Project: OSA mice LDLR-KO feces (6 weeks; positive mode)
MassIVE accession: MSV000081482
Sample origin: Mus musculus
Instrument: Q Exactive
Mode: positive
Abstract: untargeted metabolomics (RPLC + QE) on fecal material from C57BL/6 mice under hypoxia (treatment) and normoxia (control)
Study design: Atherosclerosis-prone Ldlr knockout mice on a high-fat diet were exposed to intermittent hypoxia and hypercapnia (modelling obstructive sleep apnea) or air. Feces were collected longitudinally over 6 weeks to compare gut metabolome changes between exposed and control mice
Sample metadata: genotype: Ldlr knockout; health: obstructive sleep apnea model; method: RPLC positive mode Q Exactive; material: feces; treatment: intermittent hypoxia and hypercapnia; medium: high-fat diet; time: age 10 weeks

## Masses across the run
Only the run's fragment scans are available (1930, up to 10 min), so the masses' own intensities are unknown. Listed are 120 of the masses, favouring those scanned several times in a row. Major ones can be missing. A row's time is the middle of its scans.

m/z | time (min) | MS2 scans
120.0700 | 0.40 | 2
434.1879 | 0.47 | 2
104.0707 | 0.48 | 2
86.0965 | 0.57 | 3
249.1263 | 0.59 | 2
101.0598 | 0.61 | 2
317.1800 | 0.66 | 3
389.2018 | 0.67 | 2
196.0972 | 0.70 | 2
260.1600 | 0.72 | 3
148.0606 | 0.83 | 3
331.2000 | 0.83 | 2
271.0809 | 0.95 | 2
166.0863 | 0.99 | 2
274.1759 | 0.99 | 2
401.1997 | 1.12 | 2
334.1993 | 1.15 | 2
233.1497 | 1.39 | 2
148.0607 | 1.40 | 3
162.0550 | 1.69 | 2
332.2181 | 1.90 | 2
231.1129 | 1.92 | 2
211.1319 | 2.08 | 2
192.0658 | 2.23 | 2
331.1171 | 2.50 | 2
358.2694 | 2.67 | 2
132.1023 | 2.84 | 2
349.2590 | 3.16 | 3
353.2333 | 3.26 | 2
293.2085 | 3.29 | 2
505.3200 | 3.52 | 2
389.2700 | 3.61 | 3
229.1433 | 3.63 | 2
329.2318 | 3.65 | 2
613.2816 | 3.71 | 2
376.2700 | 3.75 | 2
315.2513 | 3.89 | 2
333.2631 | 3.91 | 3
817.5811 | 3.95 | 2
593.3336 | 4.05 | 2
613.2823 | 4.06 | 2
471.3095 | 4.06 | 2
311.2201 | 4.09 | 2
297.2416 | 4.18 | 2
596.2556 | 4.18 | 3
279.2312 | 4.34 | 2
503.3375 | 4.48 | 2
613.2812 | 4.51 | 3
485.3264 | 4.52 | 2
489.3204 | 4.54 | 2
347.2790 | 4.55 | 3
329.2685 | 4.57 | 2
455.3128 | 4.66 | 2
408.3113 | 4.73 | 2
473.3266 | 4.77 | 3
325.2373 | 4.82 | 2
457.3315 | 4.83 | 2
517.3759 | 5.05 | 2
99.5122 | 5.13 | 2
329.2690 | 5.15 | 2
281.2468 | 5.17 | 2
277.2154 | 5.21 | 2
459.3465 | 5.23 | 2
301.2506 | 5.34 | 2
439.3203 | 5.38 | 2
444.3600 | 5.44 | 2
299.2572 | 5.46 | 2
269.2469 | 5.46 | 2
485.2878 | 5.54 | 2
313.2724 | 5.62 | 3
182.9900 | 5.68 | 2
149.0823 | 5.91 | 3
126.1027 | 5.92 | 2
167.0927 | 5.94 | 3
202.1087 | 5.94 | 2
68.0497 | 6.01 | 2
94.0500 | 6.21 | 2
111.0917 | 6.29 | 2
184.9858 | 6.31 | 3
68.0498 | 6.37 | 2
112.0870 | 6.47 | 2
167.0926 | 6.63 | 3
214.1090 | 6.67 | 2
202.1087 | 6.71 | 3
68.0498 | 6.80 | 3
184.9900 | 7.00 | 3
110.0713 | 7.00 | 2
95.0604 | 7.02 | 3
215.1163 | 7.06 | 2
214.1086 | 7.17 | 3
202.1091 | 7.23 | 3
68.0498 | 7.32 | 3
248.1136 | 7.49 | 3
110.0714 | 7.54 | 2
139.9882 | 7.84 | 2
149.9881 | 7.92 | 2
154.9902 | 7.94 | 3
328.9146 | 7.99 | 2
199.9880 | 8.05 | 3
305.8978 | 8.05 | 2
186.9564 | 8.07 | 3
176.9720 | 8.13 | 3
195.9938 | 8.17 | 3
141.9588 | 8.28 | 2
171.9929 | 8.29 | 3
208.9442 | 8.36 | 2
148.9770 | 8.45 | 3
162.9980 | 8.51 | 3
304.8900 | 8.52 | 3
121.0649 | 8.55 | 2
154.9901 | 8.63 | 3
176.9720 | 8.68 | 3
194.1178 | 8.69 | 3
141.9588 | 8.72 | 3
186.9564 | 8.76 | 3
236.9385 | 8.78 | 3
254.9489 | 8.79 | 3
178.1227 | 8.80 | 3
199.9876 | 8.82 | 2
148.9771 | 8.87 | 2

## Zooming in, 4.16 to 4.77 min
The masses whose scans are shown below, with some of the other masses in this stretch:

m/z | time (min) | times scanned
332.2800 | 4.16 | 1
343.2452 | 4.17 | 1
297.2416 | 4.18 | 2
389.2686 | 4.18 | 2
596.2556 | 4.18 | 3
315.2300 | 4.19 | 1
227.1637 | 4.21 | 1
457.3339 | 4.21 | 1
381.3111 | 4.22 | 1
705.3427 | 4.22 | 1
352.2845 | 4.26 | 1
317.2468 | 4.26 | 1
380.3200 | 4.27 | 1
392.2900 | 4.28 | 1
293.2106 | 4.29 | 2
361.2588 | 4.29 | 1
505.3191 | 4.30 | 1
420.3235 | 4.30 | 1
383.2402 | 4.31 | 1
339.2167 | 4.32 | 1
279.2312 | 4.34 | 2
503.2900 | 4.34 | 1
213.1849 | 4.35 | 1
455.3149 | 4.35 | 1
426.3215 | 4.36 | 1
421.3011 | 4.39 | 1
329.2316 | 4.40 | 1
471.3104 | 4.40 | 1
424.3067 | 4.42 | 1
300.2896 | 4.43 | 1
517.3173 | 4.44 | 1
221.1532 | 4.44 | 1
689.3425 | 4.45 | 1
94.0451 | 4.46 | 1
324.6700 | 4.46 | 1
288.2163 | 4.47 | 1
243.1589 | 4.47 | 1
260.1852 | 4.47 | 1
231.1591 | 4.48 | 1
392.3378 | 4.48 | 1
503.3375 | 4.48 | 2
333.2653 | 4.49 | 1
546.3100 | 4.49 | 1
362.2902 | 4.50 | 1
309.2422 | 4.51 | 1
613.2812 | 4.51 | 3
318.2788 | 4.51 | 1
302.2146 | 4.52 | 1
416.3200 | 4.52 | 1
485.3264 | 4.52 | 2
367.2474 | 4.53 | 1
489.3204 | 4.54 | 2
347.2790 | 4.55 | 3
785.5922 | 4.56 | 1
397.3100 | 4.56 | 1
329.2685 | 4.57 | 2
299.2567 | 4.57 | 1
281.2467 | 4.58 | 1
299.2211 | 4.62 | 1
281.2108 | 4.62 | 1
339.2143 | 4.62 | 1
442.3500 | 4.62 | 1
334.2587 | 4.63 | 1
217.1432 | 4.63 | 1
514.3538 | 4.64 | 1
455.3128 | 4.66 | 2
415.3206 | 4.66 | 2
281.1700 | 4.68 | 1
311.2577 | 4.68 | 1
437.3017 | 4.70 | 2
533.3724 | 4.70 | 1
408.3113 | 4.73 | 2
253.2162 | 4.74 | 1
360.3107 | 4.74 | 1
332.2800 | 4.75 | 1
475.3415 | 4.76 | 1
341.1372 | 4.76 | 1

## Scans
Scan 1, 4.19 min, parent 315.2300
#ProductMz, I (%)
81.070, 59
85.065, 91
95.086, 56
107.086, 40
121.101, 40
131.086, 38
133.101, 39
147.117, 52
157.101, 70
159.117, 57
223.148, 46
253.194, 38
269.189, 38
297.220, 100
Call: Composition C21H31O2+; not identified further. Confidence 1.00.
Fragment ions: 81.070 = C6H9+; 85.065 = C5H9O+; 95.086 = C7H11+; 107.086 = C8H11+; 131.086 = C10H11+; 133.101 = C10H13+; 147.117 = C11H15+; 157.101 = C12H13+; 159.117 = C12H15+; 253.194 = C19H25+ (C2H6O2 lost); 269.189 = C19H25O+ (C2H6O lost); 297.220 = C21H29O+ (H2O lost)
Structure candidates, most likely first: Alfaxalone, CC(=O)C1CCC2C3CCC4CC(O)CCC4(C)C3C(=O)CC12C as [M+H-H2O]+, p=0.18; 7alpha-hydroxypregnenolone, CC(=O)C1CCC2C3C(O)C=C4CC(O)CCC4(C)C3CCC12C as [M+H-H2O]+, p=0.09; 5beta-pregn-11-ene-3,20-dione, CC(=O)C1CCC2C3CCC4CC(=O)CCC4(C)C3C=CC12C as [M+H]+, p=0.08; 5beta-dihydrodeoxycorticosterone, CC12CCC(=O)CC1CCC1C2CCC2(C)C(C(=O)CO)CCC12 as [M+H-H2O]+, p=0.04; none of these, p=0.61

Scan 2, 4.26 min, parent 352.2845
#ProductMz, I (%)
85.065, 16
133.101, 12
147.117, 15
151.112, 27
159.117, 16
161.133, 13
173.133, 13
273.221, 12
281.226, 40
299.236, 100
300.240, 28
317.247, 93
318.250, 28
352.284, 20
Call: C21H38NO3+; most likely C21H34O3 as [M+NH4]+. No structure assigned. Confidence 0.93. Class: Steroids and steroid derivatives.
Fragment ions: 85.065 = C5H9O+; 133.101 = C10H13+; 147.117 = C11H15+; 151.112 = C10H15O+; 159.117 = C12H15+; 161.133 = C12H17+; 173.133 = C13H17+; 273.221 = C19H29O+; 281.226 = C21H29+; 299.236 = C21H31O+ (2 H2O + NH3 lost); 317.247 = C21H33O2+ (H2O + NH3 lost); 352.284 = C21H38NO3+ precursor
Structure candidates for C21H34O3 [M+NH4]+, most likely first: 5alpha-pregnan-3alpha,11beta-diol-20-one, CC(=O)C1CCC2C3CCC4CC(O)CCC4(C)C3C(O)CC12C, p=0.14; CC(=O)C1CCC2C3CC(O)C4CC(O)CCC4(C)C3CCC12C, p=0.10; 3alpha,12alpha-Dihydroxy-5beta-pregnan-20-one, CC(=O)C1CCC2C3CCC4CC(O)CCC4(C)C3CC(O)C12C, p=0.04; CC(=O)C1(O)CCC2C3CCC4CC(O)CCC4(C)C3CCC21C, p=0.04; none of these, p=0.68

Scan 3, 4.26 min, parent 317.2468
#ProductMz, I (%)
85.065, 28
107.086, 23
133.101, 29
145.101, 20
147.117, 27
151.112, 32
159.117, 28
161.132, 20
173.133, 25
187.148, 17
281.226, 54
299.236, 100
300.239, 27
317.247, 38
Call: Appears at about the same time as scan 2, and the two masses fit one molecule, C21H34O3, as [M+NH4]+ there and [M+H-H2O]+ here. From this scan alone: Formula C21H32O2, ion [M+H]+. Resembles pregnenolone (CC(=O)C1CCC2C3CC=C4CC(O)CCC4(C)C3CCC12C) but not peak for peak; possibly an isomer. Belongs to Steroids and steroid derivatives.
Fragment ions: 85.065 = C5H9O+; 107.086 = C8H11+; 133.101 = C10H13+; 145.101 = C11H13+; 147.117 = C11H15+; 151.112 = C10H15O+; 159.117 = C12H15+; 161.132 = C12H17+; 173.133 = C13H17+; 187.148 = C14H19+; 281.226 = C21H29+ (2 H2O lost); 299.236 = C21H31O+ (H2O lost); 317.247 = C21H33O2+ precursor

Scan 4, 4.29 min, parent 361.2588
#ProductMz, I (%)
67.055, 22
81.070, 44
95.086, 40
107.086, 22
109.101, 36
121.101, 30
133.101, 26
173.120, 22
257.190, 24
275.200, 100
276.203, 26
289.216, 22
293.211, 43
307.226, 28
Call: Tentatively the lipid FA 18:1;O4 methyl ester (C19H36O6, [M+H]+). Confidence 0.58.
Fragment ions: 67.055 = C5H7+; 81.070 = C6H9+; 95.086 = C7H11+; 107.086 = C8H11+; 109.101 = C8H13+; 133.101 = C10H13+; 257.190 = C18H25O+; 275.200 = C18H27O2+; 289.216 = C19H29O2+; 293.211 = C18H29O3+; 307.226 = C19H31O3+ (3 H2O lost)

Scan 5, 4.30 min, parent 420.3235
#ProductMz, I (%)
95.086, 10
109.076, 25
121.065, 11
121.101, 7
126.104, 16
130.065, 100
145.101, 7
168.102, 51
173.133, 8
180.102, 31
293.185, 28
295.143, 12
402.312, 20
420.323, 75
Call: Ranked ion formulas (unconfirmed): C24H42N3O3+ 0.73. Top candidate: [M+H]+ of C24H41N3O3. If C24H42N3O3+: assigned product ions: 402.312 C24H40N3O2+, 293.185 C16H25N2O3+, 180.102 C10H14NO2+, 173.133 C13H17+, 168.102 C9H14NO2+, 145.101 C11H13+, 130.065 C9H8N+, 121.065 C8H9O+, 109.076 C6H9N2+, 95.086 C7H11+. Precursor loses H2O to 402.312.

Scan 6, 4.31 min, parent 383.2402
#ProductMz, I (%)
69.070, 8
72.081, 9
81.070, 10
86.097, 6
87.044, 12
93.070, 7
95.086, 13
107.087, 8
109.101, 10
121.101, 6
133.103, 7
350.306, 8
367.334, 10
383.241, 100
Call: Appears at about the same time as scan 4, and together they fit one molecule, C19H36O6, as [M+H]+ there and [M+Na]+ here. Without that clue: By mass alone: 109.101 C8H13+, 107.087 C8H11+, 95.086 C7H11+, 93.070 C7H9+, 87.044 C4H7O2+, 86.097 C5H12N+, 81.070 C6H9+, 72.081 C4H10N+, 69.070 C5H9+.

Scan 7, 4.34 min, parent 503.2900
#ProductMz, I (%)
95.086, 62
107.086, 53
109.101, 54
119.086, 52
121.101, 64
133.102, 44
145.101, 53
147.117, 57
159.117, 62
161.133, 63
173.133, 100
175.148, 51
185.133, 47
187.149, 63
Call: By mass alone: 173.133 C13H17+, 161.133 C12H17+, 159.117 C12H15+, 147.117 C11H15+, 145.101 C11H13+, 133.102 C10H13+, 119.086 C9H11+, 109.101 C8H13+, 107.086 C8H11+, 95.086 C7H11+.

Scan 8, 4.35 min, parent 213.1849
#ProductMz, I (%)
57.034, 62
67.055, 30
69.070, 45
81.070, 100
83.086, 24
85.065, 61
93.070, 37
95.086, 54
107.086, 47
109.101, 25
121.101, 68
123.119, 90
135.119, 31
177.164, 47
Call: C13H25O2+; most likely C13H24O2 as [M+H]+. No structure assigned. Confidence 0.89.
Fragment ions: 57.034 = C3H5O+; 67.055 = C5H7+; 69.070 = C5H9+; 81.070 = C6H9+; 83.086 = C6H11+; 85.065 = C5H9O+; 93.070 = C7H9+; 95.086 = C7H11+; 107.086 = C8H11+; 109.101 = C8H13+; 177.164 = C13H21+ (2 H2O lost)

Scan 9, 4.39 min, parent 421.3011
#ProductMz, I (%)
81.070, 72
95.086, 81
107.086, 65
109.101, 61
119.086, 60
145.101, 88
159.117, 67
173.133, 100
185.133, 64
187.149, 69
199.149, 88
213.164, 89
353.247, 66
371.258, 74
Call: By mass alone: 173.133 C13H17+, 159.117 C12H15+, 145.101 C11H13+, 119.086 C9H11+, 109.101 C8H13+, 107.086 C8H11+, 95.086 C7H11+, 81.070 C6H9+.

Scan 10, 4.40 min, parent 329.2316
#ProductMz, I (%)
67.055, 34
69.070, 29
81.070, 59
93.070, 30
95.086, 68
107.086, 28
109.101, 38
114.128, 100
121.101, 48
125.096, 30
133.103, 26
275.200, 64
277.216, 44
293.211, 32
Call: Ion formula probably C18H33O5+. Confidence 0.79.
Fragment ions: 67.055 = C5H7+; 69.070 = C5H9+; 81.070 = C6H9+; 93.070 = C7H9+; 95.086 = C7H11+; 107.086 = C8H11+; 109.101 = C8H13+; 125.096 = C8H13O+; 275.200 = C18H27O2+ (3 H2O lost); 293.211 = C18H29O3+ (2 H2O lost)

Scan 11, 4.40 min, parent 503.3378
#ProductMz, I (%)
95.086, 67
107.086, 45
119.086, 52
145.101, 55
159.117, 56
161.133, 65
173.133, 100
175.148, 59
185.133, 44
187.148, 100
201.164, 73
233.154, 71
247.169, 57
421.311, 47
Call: [M+H]+ of C30H46O6. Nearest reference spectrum ilexgeninA, CC1CCC2(C(=O)O)CCC3(C)C(=CCC4C5(C)CCC(O)C(C)(C(=O)O)C5CCC43C)C2C1(C)O; the fit is partial, so an isomer is as likely. Compound class: Lipids and lipid-like molecules / Prenol lipids.
Fragment ions: 95.086 = C7H11+; 107.086 = C8H11+; 119.086 = C9H11+; 145.101 = C11H13+; 159.117 = C12H15+; 161.133 = C12H17+; 173.133 = C13H17+; 175.148 = C13H19+; 185.133 = C14H17+; 187.148 = C14H19+; 201.164 = C15H21+; 247.169 = C16H23O2+; 421.311 = C29H41O2+

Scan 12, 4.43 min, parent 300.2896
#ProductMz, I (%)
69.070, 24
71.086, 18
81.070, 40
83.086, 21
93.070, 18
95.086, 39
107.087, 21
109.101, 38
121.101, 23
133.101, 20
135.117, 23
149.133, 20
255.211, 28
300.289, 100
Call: C18H38NO2+; most likely C18H34O2 as [M+NH4]+. No structure assigned. Confidence 0.76.
Fragment ions: 69.070 = C5H9+; 71.086 = C5H11+; 81.070 = C6H9+; 83.086 = C6H11+; 93.070 = C7H9+; 95.086 = C7H11+; 107.087 = C8H11+; 109.101 = C8H13+; 133.101 = C10H13+; 135.117 = C10H15+; 149.133 = C11H17+; 300.289 = C18H38NO2+ precursor

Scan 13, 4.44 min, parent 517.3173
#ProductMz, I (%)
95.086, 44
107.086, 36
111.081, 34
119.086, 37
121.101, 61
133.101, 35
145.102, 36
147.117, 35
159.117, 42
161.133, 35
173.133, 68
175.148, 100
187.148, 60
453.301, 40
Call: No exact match. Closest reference: ilexgeninA, CC1CCC2(C(=O)O)CCC3(C)C(=CCC4C5(C)CCC(O)C(C)(C(=O)O)C5CCC43C)C2C1(C)O ([M+H]+ 503.3367), shifted by +13.9793 (+O -H2). Ion C30H45O7+, neutral C30H44O7. Most simply CH2 oxidized to a carbonyl, position undetermined. The formula is firmer than the structure.
Fragment ions: 95.086 = C7H11+; 107.086 = C8H11+; 119.086 = C9H11+; 133.101 = C10H13+; 145.102 = C11H13+; 147.117 = C11H15+; 159.117 = C12H15+; 161.133 = C12H17+; 173.133 = C13H17+; 175.148 = C13H19+; 187.148 = C14H19+; 453.301 = C29H41O4+ (CH2O2 + H2O lost)

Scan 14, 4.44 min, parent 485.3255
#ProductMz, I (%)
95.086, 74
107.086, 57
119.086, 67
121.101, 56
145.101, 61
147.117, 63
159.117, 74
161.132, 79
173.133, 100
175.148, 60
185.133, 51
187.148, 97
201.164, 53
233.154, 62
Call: Comes out with scan 11, and the two masses fit one molecule, C30H46O6, as [M+H]+ there and [M+H-H2O]+ here. The ion is then C30H45O5+.
Fragment ions: 95.086 = C7H11+; 107.086 = C8H11+; 119.086 = C9H11+; 145.101 = C11H13+; 147.117 = C11H15+; 159.117 = C12H15+; 161.132 = C12H17+; 173.133 = C13H17+; 175.148 = C13H19+; 187.148 = C14H19+; 201.164 = C15H21+; 233.154 = C15H21O2+

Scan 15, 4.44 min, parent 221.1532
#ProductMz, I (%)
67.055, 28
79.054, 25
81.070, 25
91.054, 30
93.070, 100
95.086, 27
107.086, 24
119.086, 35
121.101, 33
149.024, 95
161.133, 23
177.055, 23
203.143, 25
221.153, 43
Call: Composition C14H21O2+; not identified further. Confidence 0.99.
Fragment ions: 67.055 = C5H7+; 79.054 = C6H7+; 81.070 = C6H9+; 91.054 = C7H7+; 93.070 = C7H9+; 95.086 = C7H11+; 107.086 = C8H11+; 119.086 = C9H11+; 161.133 = C12H17+ (C2H4O2 lost); 203.143 = C14H19O+ (H2O lost); 221.153 = C14H21O2+ precursor

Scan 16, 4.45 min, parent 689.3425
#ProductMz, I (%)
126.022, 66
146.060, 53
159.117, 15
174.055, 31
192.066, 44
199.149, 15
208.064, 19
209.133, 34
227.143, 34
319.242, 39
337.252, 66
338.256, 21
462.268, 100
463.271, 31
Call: By mass alone: 159.117 C12H15+.

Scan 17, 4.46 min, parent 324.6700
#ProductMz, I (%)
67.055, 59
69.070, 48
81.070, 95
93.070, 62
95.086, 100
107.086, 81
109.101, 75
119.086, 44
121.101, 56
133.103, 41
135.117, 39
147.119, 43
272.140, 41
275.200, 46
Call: By mass alone: 119.086 C9H11+, 109.101 C8H13+, 107.086 C8H11+, 95.086 C7H11+, 93.070 C7H9+, 81.070 C6H9+, 69.070 C5H9+, 67.055 C5H7+.

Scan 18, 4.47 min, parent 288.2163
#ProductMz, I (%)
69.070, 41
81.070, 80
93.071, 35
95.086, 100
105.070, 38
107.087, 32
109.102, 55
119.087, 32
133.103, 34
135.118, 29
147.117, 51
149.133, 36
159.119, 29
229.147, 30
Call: Composition C15H30NO4+; not identified further. Confidence 0.99.
Fragment ions: 69.070 = C5H9+; 81.070 = C6H9+; 93.071 = C7H9+; 95.086 = C7H11+; 105.070 = C8H9+; 107.087 = C8H11+; 109.102 = C8H13+; 147.117 = C11H15+; 149.133 = C11H17+

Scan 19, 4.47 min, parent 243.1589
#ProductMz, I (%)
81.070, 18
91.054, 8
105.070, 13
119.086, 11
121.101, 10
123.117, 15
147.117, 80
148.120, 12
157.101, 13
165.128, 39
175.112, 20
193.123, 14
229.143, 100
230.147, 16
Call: Tentatively the lipid FA 12:2;O2 methyl ester (C13H22O4, [M+H]+). Confidence 0.54.
Fragment ions: 81.070 = C6H9+; 91.054 = C7H7+; 105.070 = C8H9+; 119.086 = C9H11+; 123.117 = C9H15+; 147.117 = C11H15+; 157.101 = C12H13+; 165.128 = C11H17O+ (C2H6O3 lost); 175.112 = C12H15O+; 193.123 = C12H17O2+; 229.143 = C12H21O4+ (CH2 lost)

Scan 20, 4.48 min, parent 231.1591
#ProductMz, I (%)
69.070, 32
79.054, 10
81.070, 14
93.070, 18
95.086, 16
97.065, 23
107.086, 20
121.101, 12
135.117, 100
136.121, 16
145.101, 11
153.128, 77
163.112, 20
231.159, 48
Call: Tentatively 11-methoxy-11-oxoundecanoic acid, COC(=O)CCCCCCCCCC(=O)O or a related isomer (C12H22O4, [M+H]+). Confidence 0.51.
Fragment ions: 69.070 = C5H9+; 79.054 = C6H7+; 81.070 = C6H9+; 93.070 = C7H9+; 95.086 = C7H11+; 97.065 = C6H9O+; 107.086 = C8H11+; 135.117 = C10H15+; 145.101 = C11H13+; 153.128 = C10H17O+ (C2H6O3 lost); 163.112 = C11H15O+; 231.159 = C12H23O4+ precursor
Structure candidates for C12H22O4 [M+H]+, most likely first: 11-methoxy-11-oxoundecanoic acid, COC(=O)CCCCCCCCCC(=O)O, p=0.22; Dodecanedioic acid, O=C(O)CCCCCCCCCCC(=O)O, p=0.13; none of these, p=0.65

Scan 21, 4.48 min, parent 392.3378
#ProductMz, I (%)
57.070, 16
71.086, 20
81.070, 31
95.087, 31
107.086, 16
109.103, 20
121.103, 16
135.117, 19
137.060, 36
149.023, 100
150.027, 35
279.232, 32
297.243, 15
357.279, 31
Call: By mass alone: 135.117 C10H15+, 107.086 C8H11+, 95.087 C7H11+, 81.070 C6H9+, 71.086 C5H11+, 57.070 C4H9+.

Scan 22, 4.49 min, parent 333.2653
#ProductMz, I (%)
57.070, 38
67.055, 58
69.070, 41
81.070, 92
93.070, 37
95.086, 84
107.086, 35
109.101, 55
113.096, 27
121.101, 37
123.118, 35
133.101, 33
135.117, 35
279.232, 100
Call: Ion formula probably C18H37O5+. A better scan would help confirm this. Confidence 0.73.
Fragment ions: 57.070 = C4H9+; 67.055 = C5H7+; 69.070 = C5H9+; 81.070 = C6H9+; 93.070 = C7H9+; 95.086 = C7H11+; 107.086 = C8H11+; 109.101 = C8H13+; 113.096 = C7H13O+; 133.101 = C10H13+; 135.117 = C10H15+; 279.232 = C18H31O2+ (3 H2O lost)

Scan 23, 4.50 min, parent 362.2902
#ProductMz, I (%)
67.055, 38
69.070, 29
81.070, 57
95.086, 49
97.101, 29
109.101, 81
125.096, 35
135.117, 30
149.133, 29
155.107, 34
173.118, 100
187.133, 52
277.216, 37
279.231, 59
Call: C19H40NO5+; most likely C19H36O5 as [M+NH4]+. No structure assigned. Confidence 0.90. Class: Fatty Acyls. A better scan would help confirm this.
Fragment ions: 67.055 = C5H7+; 69.070 = C5H9+; 81.070 = C6H9+; 95.086 = C7H11+; 97.101 = C7H13+; 109.101 = C8H13+; 125.096 = C8H13O+; 135.117 = C10H15+; 149.133 = C11H17+; 155.107 = C9H15O2+; 173.118 = C9H17O3+; 187.133 = C10H19O3+; 277.216 = C18H29O2+; 279.231 = C18H31O2+

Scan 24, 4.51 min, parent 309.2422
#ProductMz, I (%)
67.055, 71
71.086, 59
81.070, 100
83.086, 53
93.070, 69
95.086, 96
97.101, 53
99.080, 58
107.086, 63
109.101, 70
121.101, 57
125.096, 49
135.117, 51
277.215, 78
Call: Comes out with scan 23, and together they fit one molecule, C19H36O5, as [M+NH4]+ there and [M+H-2H2O]+ here. From this scan alone: Tentatively the lipid FA 18:3;O methyl ester (C19H32O3, [M+H]+). Confidence 0.62.
Fragment ions: 67.055 = C5H7+; 71.086 = C5H11+; 81.070 = C6H9+; 83.086 = C6H11+; 93.070 = C7H9+; 95.086 = C7H11+; 97.101 = C7H13+; 99.080 = C6H11O+; 107.086 = C8H11+; 109.101 = C8H13+; 125.096 = C8H13O+; 135.117 = C10H15+; 277.215 = C18H29O2+ (CH4O lost)

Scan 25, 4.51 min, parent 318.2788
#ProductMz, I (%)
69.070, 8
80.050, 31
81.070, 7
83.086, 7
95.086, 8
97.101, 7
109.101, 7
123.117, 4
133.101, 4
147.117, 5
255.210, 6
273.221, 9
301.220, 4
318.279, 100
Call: Ion formula probably C21H36NO+. Confidence 0.55.
Fragment ions: 69.070 = C5H9+; 80.050 = C5H6N+; 81.070 = C6H9+; 83.086 = C6H11+; 95.086 = C7H11+; 97.101 = C7H13+; 109.101 = C8H13+; 123.117 = C9H15+; 133.101 = C10H13+; 147.117 = C11H15+; 255.210 = C19H27+; 273.221 = C19H29O+ (C2H7N lost); 318.279 = C21H36NO+ precursor

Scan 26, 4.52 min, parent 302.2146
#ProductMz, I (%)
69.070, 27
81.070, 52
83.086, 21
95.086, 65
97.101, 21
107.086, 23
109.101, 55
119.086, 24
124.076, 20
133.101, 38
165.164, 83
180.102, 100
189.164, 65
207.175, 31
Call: Ion formula probably C16H32NO2S+. A better scan would help confirm this. Confidence 0.77.
Fragment ions: 69.070 = C5H9+; 81.070 = C6H9+; 83.086 = C6H11+; 95.086 = C7H11+; 97.101 = C7H13+; 107.086 = C8H11+; 109.101 = C8H13+; 119.086 = C9H11+; 124.076 = C7H10NO+; 133.101 = C10H13+; 165.164 = C12H21+; 189.164 = C14H21+; 207.175 = C14H23O+

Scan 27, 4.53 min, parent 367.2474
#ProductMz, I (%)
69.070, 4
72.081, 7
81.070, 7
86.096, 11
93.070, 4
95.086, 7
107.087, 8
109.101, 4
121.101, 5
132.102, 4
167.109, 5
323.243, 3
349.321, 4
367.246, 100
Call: Elutes with scan 23, and together they fit one molecule, C19H36O5, as [M+NH4]+ there and [M+Na]+ here. Without that clue: By mass alone: 109.101 C8H13+, 107.087 C8H11+, 95.086 C7H11+, 93.070 C7H9+, 86.096 C5H12N+, 81.070 C6H9+, 72.081 C4H10N+, 69.070 C5H9+.

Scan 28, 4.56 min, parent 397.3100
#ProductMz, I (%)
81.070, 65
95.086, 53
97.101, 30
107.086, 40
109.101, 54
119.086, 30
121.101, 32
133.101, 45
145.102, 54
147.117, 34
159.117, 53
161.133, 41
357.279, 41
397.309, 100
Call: By mass alone: 161.133 C12H17+, 159.117 C12H15+, 147.117 C11H15+, 145.102 C11H13+, 133.101 C10H13+, 119.086 C9H11+, 109.101 C8H13+, 107.086 C8H11+, 97.101 C7H13+, 95.086 C7H11+, 81.070 C6H9+.

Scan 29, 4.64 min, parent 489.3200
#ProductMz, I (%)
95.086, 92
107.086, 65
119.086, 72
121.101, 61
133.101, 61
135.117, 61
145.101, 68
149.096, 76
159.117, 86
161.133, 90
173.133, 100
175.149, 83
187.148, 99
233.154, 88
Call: By mass alone: 173.133 C13H17+, 161.133 C12H17+, 159.117 C12H15+, 145.101 C11H13+, 135.117 C10H15+, 133.101 C10H13+, 119.086 C9H11+, 107.086 C8H11+, 95.086 C7H11+.

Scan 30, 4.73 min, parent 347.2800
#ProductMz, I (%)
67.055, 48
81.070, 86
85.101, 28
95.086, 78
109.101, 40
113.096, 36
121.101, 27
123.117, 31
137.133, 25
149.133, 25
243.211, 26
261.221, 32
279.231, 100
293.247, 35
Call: C19H39O5+; most likely C19H38O5 as [M+H]+. No structure assigned. Confidence 0.98. Class: Fatty Acyls.
Fragment ions: 67.055 = C5H7+; 81.070 = C6H9+; 85.101 = C6H13+; 95.086 = C7H11+; 109.101 = C8H13+; 113.096 = C7H13O+; 123.117 = C9H15+; 137.133 = C10H17+; 149.133 = C11H17+; 243.211 = C18H27+; 261.221 = C18H29O+; 279.231 = C18H31O2+; 293.247 = C19H33O2+ (3 H2O lost)

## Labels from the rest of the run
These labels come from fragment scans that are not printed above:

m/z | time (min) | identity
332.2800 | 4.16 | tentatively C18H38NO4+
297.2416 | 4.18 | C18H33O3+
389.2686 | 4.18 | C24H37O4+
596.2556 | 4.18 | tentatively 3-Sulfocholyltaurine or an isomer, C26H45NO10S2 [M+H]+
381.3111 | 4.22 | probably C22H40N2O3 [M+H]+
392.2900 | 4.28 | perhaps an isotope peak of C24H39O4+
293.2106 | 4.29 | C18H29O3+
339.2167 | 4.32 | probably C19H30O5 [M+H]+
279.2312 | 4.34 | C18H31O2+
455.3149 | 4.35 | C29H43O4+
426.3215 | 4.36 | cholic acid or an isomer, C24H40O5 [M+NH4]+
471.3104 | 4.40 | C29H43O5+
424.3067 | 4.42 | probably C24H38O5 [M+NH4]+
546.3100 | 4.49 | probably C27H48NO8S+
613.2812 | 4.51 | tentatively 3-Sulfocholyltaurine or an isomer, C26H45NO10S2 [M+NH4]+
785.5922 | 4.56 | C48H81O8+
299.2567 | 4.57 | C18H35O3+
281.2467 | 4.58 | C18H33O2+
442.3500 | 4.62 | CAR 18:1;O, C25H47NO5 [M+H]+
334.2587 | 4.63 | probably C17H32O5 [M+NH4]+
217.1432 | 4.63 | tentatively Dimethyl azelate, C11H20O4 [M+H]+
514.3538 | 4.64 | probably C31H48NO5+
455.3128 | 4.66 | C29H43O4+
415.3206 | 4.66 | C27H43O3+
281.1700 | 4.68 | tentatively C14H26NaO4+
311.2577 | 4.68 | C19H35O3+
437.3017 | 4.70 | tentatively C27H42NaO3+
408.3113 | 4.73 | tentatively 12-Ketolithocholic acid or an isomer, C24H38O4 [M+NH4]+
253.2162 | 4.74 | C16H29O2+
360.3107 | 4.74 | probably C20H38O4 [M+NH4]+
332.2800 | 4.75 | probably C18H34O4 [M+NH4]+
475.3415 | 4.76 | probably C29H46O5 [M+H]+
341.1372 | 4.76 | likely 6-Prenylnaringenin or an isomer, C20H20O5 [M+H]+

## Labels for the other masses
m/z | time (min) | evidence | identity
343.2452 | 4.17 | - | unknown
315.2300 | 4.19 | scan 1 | C21H31O2+
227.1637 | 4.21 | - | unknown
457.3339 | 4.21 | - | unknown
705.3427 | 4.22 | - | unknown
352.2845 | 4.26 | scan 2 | probably C21H34O3 [M+NH4]+
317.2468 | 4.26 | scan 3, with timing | tentatively pregnenolone or an isomer, C21H32O2 [M+H]+, though it may just be [M+H-H2O]+ of the molecule that gives 352.2845 (C21H34O3)
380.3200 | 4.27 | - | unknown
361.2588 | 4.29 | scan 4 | tentatively FA 18:1;O4 methyl ester, C19H36O6 [M+H]+
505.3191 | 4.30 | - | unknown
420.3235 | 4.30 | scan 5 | unknown
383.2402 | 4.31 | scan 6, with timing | probably [M+Na]+ of the molecule that gives 361.2588 (tentatively FA 18:1;O4 methyl ester)
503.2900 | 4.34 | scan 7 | unknown
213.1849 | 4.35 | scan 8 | probably C13H24O2 [M+H]+
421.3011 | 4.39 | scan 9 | unknown
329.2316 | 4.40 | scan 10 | tentatively C18H33O5+
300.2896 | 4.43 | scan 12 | probably C18H34O2 [M+NH4]+
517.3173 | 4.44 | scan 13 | probably C30H44O7 [M+H]+
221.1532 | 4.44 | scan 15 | C14H21O2+
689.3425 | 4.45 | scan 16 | unknown
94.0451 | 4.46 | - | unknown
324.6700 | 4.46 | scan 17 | unknown
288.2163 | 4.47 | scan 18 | C15H30NO4+
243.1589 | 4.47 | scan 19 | tentatively FA 12:2;O2 methyl ester, C13H22O4 [M+H]+
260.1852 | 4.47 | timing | probably [M+NH4]+ of the molecule that gives 243.1589 (tentatively FA 12:2;O2 methyl ester)
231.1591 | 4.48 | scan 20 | tentatively 11-methoxy-11-oxoundecanoic acid or an isomer, C12H22O4 [M+H]+
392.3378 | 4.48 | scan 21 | unknown
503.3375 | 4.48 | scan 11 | tentatively ilexgeninA or an isomer, C30H46O6 [M+H]+
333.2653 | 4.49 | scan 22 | tentatively C18H37O5+
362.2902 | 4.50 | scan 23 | probably C19H36O5 [M+NH4]+
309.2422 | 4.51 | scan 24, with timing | tentatively FA 18:3;O methyl ester, C19H32O3 [M+H]+, though it may just be [M+H-2H2O]+ of the molecule that gives 362.2902 (C19H36O5)
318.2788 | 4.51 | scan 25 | tentatively C21H36NO+
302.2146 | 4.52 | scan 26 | tentatively C16H32NO2S+
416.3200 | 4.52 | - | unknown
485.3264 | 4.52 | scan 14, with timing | probably [M+H-H2O]+ of the molecule that gives 503.3375 (tentatively ilexgeninA or an isomer)
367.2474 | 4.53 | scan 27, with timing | probably [M+Na]+ of the molecule that gives 362.2902 (C19H36O5)
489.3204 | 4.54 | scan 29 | unknown
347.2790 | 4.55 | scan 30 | probably C19H38O5 [M+H]+
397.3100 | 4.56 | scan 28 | unknown
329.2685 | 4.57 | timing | probably [M+H-H2O]+ of the molecule that gives 347.2790 (C19H38O5)
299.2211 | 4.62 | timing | probably [M+H-H2O]+ of the molecule that gives 334.2587 (C17H32O5)
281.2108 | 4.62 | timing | probably [M+H-2H2O]+ of the molecule that gives 334.2587 (C17H32O5)
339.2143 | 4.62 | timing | probably [M+Na]+ of the molecule that gives 334.2587 (C17H32O5)
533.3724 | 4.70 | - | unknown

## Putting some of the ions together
- At 4.29 min, 2 masses probably come from one molecule, tentatively FA 18:1;O4 methyl ester (C19H36O6): 361.2588 [M+H]+ and 383.2402 [M+Na]+.
- At 4.47 min, 2 masses probably come from one molecule, tentatively FA 12:2;O2 methyl ester (C13H22O4): 243.1589 [M+H]+ and 260.1852 [M+NH4]+.
- At 4.48 min, 2 masses probably come from one molecule, tentatively ilexgeninA or an isomer (C30H46O6): 503.3375 [M+H]+ and 485.3264 [M+H-H2O]+.
- At 4.50 min, 2 masses probably come from one molecule, C19H36O5: 362.2902 [M+NH4]+ and 367.2474 [M+Na]+.
- At 4.55 min, 2 masses probably come from one molecule, C19H38O5: 347.2790 [M+H]+ and 329.2685 [M+H-H2O]+.
- At 4.63 min, 4 masses probably come from one molecule, C17H32O5: 334.2587 [M+NH4]+, 339.2143 [M+Na]+, 299.2211 [M+H-H2O]+ and 281.2108 [M+H-2H2O]+.